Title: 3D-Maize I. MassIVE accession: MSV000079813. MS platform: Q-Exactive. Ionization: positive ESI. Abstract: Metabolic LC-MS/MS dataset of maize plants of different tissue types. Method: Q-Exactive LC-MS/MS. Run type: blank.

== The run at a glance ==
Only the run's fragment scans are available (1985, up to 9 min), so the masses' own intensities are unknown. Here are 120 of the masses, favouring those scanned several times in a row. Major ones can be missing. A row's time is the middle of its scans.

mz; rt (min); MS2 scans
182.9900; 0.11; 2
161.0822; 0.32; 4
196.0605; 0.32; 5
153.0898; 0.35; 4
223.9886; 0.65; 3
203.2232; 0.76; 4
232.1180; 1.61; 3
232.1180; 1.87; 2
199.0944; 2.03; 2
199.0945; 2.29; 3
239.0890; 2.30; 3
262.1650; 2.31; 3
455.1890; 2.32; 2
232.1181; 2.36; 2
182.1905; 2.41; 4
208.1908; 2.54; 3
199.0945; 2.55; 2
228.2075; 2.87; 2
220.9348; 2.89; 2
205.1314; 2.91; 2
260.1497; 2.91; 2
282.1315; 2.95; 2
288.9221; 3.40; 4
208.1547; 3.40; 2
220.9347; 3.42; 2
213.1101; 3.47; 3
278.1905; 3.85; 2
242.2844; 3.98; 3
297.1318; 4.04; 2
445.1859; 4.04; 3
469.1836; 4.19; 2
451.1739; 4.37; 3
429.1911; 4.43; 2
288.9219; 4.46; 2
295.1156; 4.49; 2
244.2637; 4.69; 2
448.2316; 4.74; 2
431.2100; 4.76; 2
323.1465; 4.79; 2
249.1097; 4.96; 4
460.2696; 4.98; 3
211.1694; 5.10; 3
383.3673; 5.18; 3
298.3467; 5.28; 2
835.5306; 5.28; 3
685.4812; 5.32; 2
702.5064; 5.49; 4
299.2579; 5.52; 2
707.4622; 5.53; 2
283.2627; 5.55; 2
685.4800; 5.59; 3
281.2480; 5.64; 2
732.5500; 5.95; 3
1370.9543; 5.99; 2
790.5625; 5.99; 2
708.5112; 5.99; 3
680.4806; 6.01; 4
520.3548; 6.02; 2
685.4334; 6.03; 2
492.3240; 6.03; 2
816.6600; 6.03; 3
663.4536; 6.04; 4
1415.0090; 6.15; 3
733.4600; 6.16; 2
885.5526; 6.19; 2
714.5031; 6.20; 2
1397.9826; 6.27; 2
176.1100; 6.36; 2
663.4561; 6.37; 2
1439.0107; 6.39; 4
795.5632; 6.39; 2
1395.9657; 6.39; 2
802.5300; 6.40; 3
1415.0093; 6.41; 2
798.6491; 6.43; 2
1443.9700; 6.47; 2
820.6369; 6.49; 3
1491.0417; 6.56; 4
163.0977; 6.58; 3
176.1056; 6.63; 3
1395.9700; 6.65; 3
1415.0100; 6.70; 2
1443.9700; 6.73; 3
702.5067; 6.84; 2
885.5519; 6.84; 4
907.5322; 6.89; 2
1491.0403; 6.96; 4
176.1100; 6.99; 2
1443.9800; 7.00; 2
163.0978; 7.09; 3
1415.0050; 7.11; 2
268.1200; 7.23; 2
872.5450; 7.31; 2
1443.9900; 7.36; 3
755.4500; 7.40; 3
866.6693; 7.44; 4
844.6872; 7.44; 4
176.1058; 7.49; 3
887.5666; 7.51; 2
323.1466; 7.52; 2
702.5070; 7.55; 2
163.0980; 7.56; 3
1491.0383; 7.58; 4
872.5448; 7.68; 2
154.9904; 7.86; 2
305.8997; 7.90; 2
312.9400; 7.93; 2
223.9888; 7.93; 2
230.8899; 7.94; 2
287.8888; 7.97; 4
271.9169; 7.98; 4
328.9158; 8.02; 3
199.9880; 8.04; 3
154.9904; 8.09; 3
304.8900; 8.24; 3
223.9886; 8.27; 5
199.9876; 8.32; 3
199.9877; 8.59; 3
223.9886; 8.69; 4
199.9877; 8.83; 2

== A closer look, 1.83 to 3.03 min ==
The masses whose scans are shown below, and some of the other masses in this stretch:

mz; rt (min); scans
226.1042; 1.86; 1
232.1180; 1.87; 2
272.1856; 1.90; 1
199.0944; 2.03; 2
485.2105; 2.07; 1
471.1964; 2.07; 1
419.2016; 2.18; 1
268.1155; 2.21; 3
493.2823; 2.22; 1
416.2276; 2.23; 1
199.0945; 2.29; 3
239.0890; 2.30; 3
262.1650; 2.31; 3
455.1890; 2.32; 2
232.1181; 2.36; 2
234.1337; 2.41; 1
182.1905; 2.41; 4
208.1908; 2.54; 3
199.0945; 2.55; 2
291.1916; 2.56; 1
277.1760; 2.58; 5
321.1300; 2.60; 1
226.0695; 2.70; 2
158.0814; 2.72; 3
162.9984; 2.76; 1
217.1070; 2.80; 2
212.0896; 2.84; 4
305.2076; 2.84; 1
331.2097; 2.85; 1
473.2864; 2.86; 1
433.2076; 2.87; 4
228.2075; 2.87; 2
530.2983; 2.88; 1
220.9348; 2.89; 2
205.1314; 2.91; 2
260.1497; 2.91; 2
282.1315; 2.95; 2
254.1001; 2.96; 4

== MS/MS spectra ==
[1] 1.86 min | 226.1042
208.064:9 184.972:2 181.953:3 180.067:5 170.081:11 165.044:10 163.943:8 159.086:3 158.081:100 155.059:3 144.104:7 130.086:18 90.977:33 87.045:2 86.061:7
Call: The ion is C9H17NNaO4+. Likely class: Carboxylic acids and derivatives. This ion alone may not settle the call.
Assigned peaks: 86.061 C4H8NO+ | 130.086 C6H12NO2+ | 158.081 C7H12NO3+ | 170.081 C8H12NO3+

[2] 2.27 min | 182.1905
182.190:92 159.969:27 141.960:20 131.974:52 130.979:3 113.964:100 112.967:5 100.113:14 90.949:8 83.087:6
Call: The ion is C12H24N+. Much of the strong signal is not assigned to this ion.

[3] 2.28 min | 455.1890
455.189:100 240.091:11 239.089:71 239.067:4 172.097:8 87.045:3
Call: The ion is C20H32NaO10+. Likely class: Carboxylic acids and derivatives. This ion alone may not settle the call.
Assigned peaks: 239.089 C10H16NaO5+ | 455.189 C20H32NaO10+ (precursor)

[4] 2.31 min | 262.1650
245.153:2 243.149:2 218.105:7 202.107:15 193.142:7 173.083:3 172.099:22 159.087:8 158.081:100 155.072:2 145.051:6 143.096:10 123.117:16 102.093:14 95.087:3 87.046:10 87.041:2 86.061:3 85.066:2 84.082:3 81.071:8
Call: Best ion formula, uncertain: C12H24NO5+.
Assigned peaks: 123.117 C9H15+ | 158.081 C7H12NO3+ | 202.107 C9H16NO4+

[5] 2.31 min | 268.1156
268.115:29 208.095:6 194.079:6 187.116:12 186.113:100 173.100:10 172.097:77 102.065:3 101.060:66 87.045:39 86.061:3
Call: Likely formula C11H19NO5 ([M+Na]+, ion C11H19NNaO5+). Likely class: Carboxylic acids and derivatives. This ion alone may not settle the call.
Assigned peaks: 87.045 C4H7O2+ | 101.060 C5H9O2+ | 172.097 C8H14NO3+ | 186.113 C9H16NO3+ | 194.079 C8H13NNaO3+ | 208.095 C9H15NNaO3+ | 268.115 C11H19NNaO5+ (precursor)

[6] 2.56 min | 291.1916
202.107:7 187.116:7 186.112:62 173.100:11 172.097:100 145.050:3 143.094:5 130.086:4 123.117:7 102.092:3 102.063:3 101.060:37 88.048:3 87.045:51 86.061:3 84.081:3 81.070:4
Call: Low-mass fragments fit 123.117 C9H15+, 87.045 C4H7O2+. Ranked ion formulas (unconfirmed): C13H27N2O5+, score 0.44. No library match.

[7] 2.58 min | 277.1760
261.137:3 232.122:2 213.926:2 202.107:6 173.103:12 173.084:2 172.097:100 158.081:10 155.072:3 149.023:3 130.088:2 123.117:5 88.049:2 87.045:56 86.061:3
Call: Best ion formula, uncertain: C12H25N2O5+.
Assigned peaks: 87.045 C4H7O2+ | 123.117 C9H15+ | 158.081 C7H12NO3+ | 172.097 C8H14NO3+ | 202.107 C9H16NO4+

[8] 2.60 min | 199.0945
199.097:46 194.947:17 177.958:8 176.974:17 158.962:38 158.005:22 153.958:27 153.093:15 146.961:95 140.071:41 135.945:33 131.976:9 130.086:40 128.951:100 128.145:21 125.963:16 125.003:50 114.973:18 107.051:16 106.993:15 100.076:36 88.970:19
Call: No confident formula. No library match.

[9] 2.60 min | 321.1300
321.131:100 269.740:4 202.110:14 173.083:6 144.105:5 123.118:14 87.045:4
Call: The ion is C15H22NaO6+. This ion alone may not settle the call.

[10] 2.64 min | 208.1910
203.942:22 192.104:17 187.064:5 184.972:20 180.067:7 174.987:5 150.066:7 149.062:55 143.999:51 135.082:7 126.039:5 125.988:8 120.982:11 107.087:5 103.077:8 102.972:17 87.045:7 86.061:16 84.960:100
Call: Best ion formula, uncertain: C10H26NO3+. This spectrum alone may not be enough to confirm it. Much of the strong signal is not assigned to this ion.

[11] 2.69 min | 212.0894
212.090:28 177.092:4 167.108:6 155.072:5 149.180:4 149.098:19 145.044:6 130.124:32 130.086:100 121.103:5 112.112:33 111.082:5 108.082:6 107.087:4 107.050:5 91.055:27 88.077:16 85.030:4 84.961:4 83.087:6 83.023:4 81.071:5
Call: Best ion formula, uncertain: C8H15NNaO4+.
Assigned peaks: 83.087 C6H11+ | 91.055 C7H7+ | 107.050 C7H7O+ | 108.082 C7H10N+ | 111.082 C7H11O+ | 130.086 C6H12NO2+ | 212.090 C8H15NNaO4+ (precursor)

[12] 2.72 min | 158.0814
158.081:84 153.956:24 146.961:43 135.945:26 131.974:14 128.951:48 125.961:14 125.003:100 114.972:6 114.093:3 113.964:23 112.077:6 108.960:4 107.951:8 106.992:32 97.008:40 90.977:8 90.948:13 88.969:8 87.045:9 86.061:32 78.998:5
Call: The ion is C7H12NO3+. This ion alone may not settle the call. Much of the strong signal is not assigned to this ion.

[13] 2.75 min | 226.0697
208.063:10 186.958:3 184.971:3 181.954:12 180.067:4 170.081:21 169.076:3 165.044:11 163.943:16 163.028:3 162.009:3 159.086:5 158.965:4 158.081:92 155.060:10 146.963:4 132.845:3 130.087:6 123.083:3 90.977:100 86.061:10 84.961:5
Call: Best ion formula, uncertain: C10H12NO5+. This scan alone may not settle the call. Much of the strong signal is not assigned to this ion.

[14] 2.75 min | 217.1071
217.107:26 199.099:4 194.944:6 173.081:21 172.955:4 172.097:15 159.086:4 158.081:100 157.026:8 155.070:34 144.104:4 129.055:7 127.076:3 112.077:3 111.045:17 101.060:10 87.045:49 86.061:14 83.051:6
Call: The ion is C10H17O5+. This scan alone may not settle the call.

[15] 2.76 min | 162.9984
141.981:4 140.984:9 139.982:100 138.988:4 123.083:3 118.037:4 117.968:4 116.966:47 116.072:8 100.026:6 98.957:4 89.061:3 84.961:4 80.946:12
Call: Likely inorganic or metal-containing ion.

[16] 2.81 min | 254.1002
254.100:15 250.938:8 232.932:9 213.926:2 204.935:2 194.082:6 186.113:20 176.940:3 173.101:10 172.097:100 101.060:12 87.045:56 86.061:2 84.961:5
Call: [M+Na]+ of C10H17NO5; best candidate, uncertain: 2-[acetyl(2-acetyloxyethyl)amino]ethyl acetate, CC(=O)OCCN(CCOC(C)=O)C(C)=O. Likely class: Carboxylic acids and derivatives.
Assigned peaks: 87.045 C4H7O2+ | 101.060 C5H9O2+ | 172.097 C8H14NO3+ | 186.113 C9H16NO3+ | 194.082 C10H12NO3+ | 254.100 C10H17NNaO5+ (precursor)
Possible structures for C10H17NO5 [M+Na]+ (probability): 2-[acetyl(2-acetyloxyethyl)amino]ethyl acetate, CC(=O)OCCN(CCOC(C)=O)C(C)=O: 64% | something else: 36%

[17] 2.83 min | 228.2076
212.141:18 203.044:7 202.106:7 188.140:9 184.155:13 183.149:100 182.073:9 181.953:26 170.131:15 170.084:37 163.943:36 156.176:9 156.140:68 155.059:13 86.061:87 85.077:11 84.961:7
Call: Best ion formula, uncertain: C12H26N3O+. This scan alone may not settle the call.

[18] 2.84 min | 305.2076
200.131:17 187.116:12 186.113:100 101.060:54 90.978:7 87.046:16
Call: Ranked ion formulas (unconfirmed): C14H29N2O5+, score 0.47. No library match.

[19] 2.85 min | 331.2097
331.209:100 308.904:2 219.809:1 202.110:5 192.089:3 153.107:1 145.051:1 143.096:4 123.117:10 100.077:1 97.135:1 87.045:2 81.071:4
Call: Best ion formula, uncertain: C15H32NaO6+. This ion alone may not settle the call.

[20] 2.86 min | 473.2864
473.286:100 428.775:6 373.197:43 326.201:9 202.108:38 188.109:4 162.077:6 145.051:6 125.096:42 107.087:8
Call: Low-mass fragments fit 107.087 C8H11+. Ranked ion formulas (unconfirmed): C23H41N2O8+, score 0.26. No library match.

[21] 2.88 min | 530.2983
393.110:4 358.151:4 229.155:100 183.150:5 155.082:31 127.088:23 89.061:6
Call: Likely formula C27H39N5O6 ([M+H]+, ion C27H40N5O6+).
Assigned peaks: 155.082 C7H11N2O2+ | 183.150 C10H19N2O+ | 229.155 C11H21N2O3+ | 358.151 C17H20N5O4+
Possible structures for C27H39N5O6 [M+H]+ (probability): CCC(C)C(NC(=O)C1CCCN1C(=O)C(Cc1ccccc1)NC(=O)C1CCCN1C(=O)CN)C(=O)O: 49% | CC(C)CC(NC(=O)C1CCCN1C(=O)C(Cc1ccccc1)NC(=O)C1CCCN1C(=O)CN)C(=O)O: 21% | something else: 30%

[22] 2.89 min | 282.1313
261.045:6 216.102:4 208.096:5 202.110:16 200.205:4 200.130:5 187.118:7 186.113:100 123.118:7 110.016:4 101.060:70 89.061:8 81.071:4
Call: Best ion formula, uncertain: C12H21NNaO5+. This ion alone may not settle the call.
Assigned peaks: 81.071 C6H9+ | 89.061 C4H9O2+ | 101.060 C5H9O2+ | 123.118 C9H15+ | 186.113 C9H16NO3+ | 208.096 C9H15NNaO3+

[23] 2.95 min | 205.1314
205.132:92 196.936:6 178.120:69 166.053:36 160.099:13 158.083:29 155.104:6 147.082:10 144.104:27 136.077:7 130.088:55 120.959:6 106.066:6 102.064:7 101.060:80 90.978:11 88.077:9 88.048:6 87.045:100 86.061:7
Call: The ion is C10H18N2NaO+. This scan alone may not settle the call. Much of the strong signal is not assigned to this ion.

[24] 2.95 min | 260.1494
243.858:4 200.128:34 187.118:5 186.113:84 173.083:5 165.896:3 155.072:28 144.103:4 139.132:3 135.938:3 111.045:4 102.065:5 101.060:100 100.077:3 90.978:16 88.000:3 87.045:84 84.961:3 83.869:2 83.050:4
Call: Best ion formula, uncertain: C12H22NO5+. This ion alone may not settle the call.
Assigned peaks: 83.050 C5H7O+ | 87.045 C4H7O2+ | 101.060 C5H9O2+ | 186.113 C9H16NO3+ | 200.128 C10H18NO3+

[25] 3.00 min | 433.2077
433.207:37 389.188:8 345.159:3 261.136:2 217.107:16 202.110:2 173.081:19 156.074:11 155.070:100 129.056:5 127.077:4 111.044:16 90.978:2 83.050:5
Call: [M+H]+ of C20H32O10; best candidate, uncertain: 1,4,7,14,17,20-hexaoxacyclohexacosane-8,13,21,26-tetrone, O=C1CCCCC(=O)OCCOCCOC(=O)CCCCC(=O)OCCOCCO1. Likely class: Carboxylic acids and derivatives.
Assigned peaks: 83.050 C5H7O+ | 111.044 C6H7O2+ | 155.070 C8H11O3+ | 173.081 C8H13O4+ | 217.107 C10H17O5+ | 433.207 C20H33O10+ (precursor)
Possible structures for C20H32O10 [M+H]+ (probability): 1,4,7,14,17,20-hexaoxacyclohexacosane-8,13,21,26-tetrone, O=C1CCCCC(=O)OCCOCCOC(=O)CCCCC(=O)OCCOCCO1: 65% | something else: 35%

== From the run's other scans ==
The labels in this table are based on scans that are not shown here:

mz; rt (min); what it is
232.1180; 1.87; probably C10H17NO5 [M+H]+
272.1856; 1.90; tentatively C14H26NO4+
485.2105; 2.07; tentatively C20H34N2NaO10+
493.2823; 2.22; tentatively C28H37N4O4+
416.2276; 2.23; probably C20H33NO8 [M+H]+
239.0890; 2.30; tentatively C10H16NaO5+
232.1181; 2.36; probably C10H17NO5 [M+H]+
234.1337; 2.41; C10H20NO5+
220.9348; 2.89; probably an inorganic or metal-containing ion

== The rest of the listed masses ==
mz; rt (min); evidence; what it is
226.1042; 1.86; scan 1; probably C9H17NNaO4+
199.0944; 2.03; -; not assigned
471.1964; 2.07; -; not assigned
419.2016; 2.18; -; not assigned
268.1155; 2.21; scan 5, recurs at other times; probably C11H19NO5 [M+Na]+ (perhaps background, or a peak's tail)
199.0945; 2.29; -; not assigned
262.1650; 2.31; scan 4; tentatively C12H24NO5+
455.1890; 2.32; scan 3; probably C20H32NaO10+
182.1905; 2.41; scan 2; probably C12H24N+ (the spectrum may be mixed)
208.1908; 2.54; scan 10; tentatively C10H26NO3+ (the spectrum may be mixed)
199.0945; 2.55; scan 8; not assigned
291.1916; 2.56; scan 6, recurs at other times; not assigned (perhaps background, or a peak's tail)
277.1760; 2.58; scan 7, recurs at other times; tentatively C12H25N2O5+ (perhaps background, or a peak's tail)
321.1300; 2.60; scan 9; probably C15H22NaO6+
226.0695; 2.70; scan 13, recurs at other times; tentatively C10H12NO5+ (the spectrum may be mixed) (perhaps background, or a peak's tail)
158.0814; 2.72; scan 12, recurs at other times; probably C7H12NO3+ (the spectrum may be mixed) (perhaps background, or a peak's tail)
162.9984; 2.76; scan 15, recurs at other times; probably an inorganic or metal-containing ion (perhaps background, or a peak's tail)
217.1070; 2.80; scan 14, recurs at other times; probably C10H17O5+ (perhaps background, or a peak's tail)
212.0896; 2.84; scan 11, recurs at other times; tentatively C8H15NNaO4+ (perhaps background, or a peak's tail)
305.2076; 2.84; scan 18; not assigned
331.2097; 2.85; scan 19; tentatively C15H32NaO6+
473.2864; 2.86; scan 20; not assigned
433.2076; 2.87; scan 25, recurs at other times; tentatively 1,4,7,14,17,20-hexaoxacyclohexacosane-8,13,21,26-tetrone, C20H32O10 [M+H]+, usually a lab contaminant (perhaps background, or a peak's tail)
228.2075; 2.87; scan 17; tentatively C12H26N3O+
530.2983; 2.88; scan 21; probably C27H39N5O6 [M+H]+
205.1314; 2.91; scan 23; probably C10H18N2NaO+ (the spectrum may be mixed)
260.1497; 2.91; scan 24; tentatively C12H22NO5+
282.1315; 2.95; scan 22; tentatively C12H21NNaO5+
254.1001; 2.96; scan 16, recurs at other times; tentatively 2-[acetyl(2-acetyloxyethyl)amino]ethyl acetate, C10H17NO5 [M+Na]+, usually a lab contaminant (perhaps background, or a peak's tail)